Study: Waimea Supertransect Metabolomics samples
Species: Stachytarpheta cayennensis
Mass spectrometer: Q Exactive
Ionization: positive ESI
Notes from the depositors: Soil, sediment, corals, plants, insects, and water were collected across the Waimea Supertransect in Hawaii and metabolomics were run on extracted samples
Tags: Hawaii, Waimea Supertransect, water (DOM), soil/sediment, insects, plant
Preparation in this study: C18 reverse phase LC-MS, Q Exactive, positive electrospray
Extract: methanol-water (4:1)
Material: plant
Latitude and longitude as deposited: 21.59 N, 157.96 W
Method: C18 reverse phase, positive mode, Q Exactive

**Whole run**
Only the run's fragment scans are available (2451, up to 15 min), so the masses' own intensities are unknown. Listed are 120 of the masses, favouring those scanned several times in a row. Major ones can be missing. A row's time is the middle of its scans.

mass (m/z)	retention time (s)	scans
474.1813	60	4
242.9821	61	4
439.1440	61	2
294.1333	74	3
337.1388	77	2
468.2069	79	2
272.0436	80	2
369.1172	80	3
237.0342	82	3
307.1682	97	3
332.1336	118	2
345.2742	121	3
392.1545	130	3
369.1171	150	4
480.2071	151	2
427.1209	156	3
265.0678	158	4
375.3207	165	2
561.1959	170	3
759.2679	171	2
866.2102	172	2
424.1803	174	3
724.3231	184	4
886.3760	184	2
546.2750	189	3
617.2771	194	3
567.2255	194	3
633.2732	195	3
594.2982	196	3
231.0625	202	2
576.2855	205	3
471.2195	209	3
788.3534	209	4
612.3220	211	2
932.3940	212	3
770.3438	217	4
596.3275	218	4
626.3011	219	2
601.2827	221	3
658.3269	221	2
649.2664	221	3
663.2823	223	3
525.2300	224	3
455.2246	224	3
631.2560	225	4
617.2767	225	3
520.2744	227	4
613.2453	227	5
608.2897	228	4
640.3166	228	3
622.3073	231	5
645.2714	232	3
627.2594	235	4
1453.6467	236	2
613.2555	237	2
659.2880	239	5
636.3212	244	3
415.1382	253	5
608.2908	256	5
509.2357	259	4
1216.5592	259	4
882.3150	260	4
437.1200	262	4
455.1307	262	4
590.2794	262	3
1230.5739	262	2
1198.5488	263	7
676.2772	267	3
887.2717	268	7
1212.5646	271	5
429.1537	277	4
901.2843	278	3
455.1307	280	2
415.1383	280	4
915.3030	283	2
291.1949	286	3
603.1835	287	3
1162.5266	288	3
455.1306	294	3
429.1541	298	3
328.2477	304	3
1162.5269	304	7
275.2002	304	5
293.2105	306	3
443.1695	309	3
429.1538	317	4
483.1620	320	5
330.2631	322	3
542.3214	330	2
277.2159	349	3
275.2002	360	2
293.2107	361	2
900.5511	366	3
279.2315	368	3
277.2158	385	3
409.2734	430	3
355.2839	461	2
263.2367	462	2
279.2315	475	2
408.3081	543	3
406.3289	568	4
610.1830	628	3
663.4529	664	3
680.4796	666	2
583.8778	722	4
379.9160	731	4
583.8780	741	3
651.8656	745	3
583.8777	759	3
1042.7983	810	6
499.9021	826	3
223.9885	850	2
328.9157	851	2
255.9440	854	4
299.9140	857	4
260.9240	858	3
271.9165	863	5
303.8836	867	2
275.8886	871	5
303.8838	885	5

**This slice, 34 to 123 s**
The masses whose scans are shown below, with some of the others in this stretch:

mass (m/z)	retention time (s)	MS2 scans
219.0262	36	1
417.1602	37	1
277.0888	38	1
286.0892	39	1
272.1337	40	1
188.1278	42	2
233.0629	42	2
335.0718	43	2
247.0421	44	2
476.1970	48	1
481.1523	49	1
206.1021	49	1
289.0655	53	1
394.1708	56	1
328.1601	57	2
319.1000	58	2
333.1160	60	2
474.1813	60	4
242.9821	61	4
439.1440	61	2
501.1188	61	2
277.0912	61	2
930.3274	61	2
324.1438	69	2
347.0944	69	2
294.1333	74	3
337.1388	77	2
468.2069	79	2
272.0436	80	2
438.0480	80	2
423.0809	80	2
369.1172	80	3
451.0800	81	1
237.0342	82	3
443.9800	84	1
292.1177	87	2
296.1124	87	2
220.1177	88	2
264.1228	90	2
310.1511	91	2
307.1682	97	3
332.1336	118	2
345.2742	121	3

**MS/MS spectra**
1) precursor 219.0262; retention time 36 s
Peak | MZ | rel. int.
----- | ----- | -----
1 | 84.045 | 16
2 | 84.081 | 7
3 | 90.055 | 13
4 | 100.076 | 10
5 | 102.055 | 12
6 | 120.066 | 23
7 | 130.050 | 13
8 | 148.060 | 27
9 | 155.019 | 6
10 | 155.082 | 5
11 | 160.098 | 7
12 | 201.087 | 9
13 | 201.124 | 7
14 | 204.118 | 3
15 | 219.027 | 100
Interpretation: Low-mass fragments fit 130.050 C5H8NO3+, 102.055 C4H8NO2+, 90.055 C3H8NO2+. Formula: undetermined. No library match.

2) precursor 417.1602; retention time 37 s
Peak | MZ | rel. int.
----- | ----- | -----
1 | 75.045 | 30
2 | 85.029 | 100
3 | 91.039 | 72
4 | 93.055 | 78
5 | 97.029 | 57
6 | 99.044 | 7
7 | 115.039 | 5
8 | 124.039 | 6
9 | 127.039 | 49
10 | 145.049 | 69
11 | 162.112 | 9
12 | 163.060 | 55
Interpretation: C15H29O13+; most likely C15H28O13 as [M+H]+. No structure assigned. Class: Glycerolipids.

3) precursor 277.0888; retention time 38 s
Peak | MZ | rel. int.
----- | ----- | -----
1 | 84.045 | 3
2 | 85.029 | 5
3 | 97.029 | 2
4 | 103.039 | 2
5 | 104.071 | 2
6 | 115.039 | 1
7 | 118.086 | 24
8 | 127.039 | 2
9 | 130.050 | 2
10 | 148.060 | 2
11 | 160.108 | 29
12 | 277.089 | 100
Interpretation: Composition C9H18NaO8+; not identified further. Another ion of the same compound would help confirm this.

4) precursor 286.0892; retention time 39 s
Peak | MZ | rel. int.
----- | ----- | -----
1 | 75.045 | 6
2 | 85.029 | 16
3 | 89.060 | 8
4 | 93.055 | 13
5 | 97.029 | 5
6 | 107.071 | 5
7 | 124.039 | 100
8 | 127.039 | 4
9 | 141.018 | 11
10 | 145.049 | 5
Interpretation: Tentative composition C10H17NNaO7+. Another ion of the same compound would help confirm this.

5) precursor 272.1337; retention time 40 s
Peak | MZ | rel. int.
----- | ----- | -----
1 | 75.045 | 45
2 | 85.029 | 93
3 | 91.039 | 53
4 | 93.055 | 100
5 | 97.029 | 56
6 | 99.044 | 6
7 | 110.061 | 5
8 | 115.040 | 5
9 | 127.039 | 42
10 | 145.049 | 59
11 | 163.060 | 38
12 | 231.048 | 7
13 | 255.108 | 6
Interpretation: [M+NH4]+ of C9H18O8; a weak lead is 2-(alpha-galactosyl)glycerol, OCC(CO)OC1OC(CO)C(O)C(O)C1O or something close to it. Class: Glycerolipids.

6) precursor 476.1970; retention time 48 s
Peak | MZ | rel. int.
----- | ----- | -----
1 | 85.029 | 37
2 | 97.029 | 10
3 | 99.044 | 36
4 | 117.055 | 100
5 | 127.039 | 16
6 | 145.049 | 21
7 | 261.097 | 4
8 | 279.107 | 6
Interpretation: Assigned product ions: 117.055 C5H9O3+, 85.029 C4H5O2+. C17H34NO14+; most likely C17H30O14 as [M+NH4]+. No structure assigned.

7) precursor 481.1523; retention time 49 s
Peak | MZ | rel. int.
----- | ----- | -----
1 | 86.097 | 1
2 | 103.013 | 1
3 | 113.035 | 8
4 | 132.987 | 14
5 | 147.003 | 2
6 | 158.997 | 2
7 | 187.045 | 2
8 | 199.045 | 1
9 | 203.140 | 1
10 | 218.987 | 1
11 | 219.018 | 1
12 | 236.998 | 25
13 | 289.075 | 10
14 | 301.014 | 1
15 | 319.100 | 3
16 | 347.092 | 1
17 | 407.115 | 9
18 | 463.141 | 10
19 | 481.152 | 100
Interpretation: Elutes with scan 6, and together they fit one molecule, C17H30O14, as [M+NH4]+ there and [M+Na]+ here. So this ion is probably C17H30NaO14+.

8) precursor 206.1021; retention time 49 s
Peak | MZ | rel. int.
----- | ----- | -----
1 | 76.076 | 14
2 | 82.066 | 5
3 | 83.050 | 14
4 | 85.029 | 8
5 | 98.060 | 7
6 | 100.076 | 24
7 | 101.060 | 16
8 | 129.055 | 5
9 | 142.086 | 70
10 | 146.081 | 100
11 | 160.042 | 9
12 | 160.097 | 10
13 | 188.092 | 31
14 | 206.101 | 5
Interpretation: Peaks explained: 188.092 C8H14NO4+, 146.081 C6H12NO3+, 142.086 C7H12NO2+, 101.060 C5H9O2+, 100.076 C5H10NO+, 83.050 C5H7O+. Level 3: related to the [M+H]+ ion of Alaremycin 2, CC(=O)NC(C)C(=O)CCC(=O)O, with +H2O (+18.0106 Da). That gives C8H16NO5+. The scaffold is a hypothesis.

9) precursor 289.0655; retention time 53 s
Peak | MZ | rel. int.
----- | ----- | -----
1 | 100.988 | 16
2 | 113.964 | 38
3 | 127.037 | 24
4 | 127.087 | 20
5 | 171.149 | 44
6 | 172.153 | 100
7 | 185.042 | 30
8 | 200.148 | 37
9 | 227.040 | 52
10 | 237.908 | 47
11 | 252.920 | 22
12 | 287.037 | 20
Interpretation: Low-mass fragments fit 127.087 C6H11N2O+. Formula: undetermined. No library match.

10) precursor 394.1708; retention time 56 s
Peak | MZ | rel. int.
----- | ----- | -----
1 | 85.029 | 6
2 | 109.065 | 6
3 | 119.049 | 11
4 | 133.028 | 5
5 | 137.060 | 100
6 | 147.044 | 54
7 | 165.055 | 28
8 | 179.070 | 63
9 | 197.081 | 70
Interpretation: Fragment formulas: 197.081 C10H13O4+, 179.070 C10H11O3+, 165.055 C9H9O3+, 147.044 C9H7O2+, 137.060 C8H9O2+, 119.049 C8H7O+. C16H28NO10+; most likely C16H24O10 as [M+NH4]+. No structure assigned.
Structure candidates for C16H24O10 [M+NH4]+, most likely first: 0.06 Guaiacylglycerol 2-glucoside, COc1cc(C(O)C(CO)OC2OC(CO)C(O)C(O)C2O)ccc1O; 0.06 COc1cc(C(O)C(O)CO)ccc1OC1OC(CO)C(O)C(O)C1O; 0.88 not listed

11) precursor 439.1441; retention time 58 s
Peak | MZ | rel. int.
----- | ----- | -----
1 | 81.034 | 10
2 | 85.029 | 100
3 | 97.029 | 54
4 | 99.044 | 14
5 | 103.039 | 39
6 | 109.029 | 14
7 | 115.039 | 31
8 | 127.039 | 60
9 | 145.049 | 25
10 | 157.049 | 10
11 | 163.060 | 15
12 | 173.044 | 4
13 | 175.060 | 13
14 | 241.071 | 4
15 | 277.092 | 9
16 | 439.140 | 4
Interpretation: Tentative composition C17H27O13+.

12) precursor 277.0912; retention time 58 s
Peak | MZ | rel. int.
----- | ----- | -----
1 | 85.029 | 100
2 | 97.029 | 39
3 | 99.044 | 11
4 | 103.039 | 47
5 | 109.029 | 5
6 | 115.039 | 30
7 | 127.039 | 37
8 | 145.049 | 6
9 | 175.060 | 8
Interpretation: Peaks explained: 127.039 C6H7O3+, 115.039 C5H7O3+, 103.039 C4H7O3+, 99.044 C5H7O2+, 97.029 C5H5O2+, 85.029 C4H5O2+. Tentative composition C11H17O8+.

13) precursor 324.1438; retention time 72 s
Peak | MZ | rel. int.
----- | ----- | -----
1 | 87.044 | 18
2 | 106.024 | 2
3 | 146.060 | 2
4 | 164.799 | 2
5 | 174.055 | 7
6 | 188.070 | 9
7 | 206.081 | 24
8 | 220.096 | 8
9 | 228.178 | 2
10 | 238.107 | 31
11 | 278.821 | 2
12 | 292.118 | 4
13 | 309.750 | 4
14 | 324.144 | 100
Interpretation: Fragments: 238.107 C12H16NO4+, 220.096 C12H14NO3+, 206.081 C11H12NO3+, 188.070 C11H10NO2+, 174.055 C10H8NO2+, 87.044 C4H7O2+. Tentative composition C16H22NO6+.

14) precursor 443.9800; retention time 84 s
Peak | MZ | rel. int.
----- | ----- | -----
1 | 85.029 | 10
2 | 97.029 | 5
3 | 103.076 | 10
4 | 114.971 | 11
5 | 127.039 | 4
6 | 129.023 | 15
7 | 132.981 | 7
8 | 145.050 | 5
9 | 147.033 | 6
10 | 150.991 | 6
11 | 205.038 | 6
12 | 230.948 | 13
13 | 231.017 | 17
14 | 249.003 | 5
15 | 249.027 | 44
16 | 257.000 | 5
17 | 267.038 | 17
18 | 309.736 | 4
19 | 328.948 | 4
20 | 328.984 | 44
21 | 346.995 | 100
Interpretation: Low-mass fragments fit 103.076 C5H11O2+, 85.029 C4H5O2+. Formula: undetermined. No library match.

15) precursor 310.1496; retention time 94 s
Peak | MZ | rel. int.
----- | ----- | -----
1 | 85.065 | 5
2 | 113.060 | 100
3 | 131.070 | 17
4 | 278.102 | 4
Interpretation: Fragment formulas: 131.070 C6H11O3+, 113.060 C6H9O2+, 85.065 C5H9O+. C12H24NO8+; most likely C12H20O8 as [M+NH4]+. No structure assigned.

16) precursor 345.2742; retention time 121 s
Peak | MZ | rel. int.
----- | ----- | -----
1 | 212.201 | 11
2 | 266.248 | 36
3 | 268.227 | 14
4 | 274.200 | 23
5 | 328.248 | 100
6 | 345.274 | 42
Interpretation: Peaks explained: 328.248 C18H34NO4+, 266.248 C17H32NO+. Composition C18H37N2O4+; not identified further.

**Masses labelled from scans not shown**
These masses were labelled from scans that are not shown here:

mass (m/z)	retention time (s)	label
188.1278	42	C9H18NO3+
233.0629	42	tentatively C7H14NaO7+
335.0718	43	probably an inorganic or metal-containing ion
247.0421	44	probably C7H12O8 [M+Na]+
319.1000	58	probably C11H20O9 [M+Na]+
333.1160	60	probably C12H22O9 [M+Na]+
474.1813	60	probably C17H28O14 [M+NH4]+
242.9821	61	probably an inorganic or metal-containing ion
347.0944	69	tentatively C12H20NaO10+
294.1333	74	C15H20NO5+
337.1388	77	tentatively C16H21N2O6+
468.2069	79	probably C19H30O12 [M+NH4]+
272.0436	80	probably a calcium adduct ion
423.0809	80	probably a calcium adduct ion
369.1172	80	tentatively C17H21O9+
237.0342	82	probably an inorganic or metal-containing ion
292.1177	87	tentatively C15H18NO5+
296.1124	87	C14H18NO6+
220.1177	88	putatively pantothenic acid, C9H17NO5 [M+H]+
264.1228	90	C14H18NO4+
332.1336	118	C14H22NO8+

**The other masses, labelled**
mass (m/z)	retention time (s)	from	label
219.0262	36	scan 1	unlabelled
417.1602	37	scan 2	probably C15H28O13 [M+H]+
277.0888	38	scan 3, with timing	probably [M+Na]+ of the molecule that gives 272.1337 (tentatively 2-(alpha-galactosyl)glycerol or an isomer)
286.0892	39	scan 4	tentatively C10H17NNaO7+
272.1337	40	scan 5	tentatively 2-(alpha-galactosyl)glycerol or an isomer, C9H18O8 [M+NH4]+
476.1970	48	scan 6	probably C17H30O14 [M+NH4]+
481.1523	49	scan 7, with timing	probably [M+Na]+ of the molecule that gives 476.1970 (C17H30O14)
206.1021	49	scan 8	C8H16NO5+
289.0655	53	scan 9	unlabelled
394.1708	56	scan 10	probably C16H24O10 [M+NH4]+
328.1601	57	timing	probably [M+NH4]+ of the molecule that gives 333.1160 (C12H22O9)
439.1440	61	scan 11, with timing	probably [M+H-H2O]+ of the molecule that gives 474.1813 (C17H28O14)
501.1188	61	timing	probably [M+2Na-H]+ of the molecule that gives 474.1813 (C17H28O14)
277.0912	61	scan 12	tentatively C11H17O8+
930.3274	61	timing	probably [2M+NH4]+ of the molecule that gives 474.1813 (C17H28O14)
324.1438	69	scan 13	tentatively C16H22NO6+
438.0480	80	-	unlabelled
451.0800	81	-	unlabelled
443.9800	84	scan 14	unlabelled
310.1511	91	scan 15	probably C12H20O8 [M+NH4]+
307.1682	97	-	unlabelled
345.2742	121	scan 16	C18H37N2O4+

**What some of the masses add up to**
- At 40 s, 2 masses probably come from one molecule, tentatively 2-(alpha-galactosyl)glycerol or an isomer (C9H18O8): 272.1337 [M+NH4]+ and 277.0888 [M+Na]+.
- At 48 s, 2 masses probably come from one molecule, C17H30O14: 476.1970 [M+NH4]+ and 481.1523 [M+Na]+.
- At 60 s, 2 masses probably come from one molecule, C12H22O9: 333.1160 [M+Na]+ and 328.1601 [M+NH4]+.
- At 60 s, 4 masses probably come from one molecule, C17H28O14: 474.1813 [M+NH4]+, 439.1440 [M+H-H2O]+, 501.1188 [M+2Na-H]+ and 930.3274 [2M+NH4]+.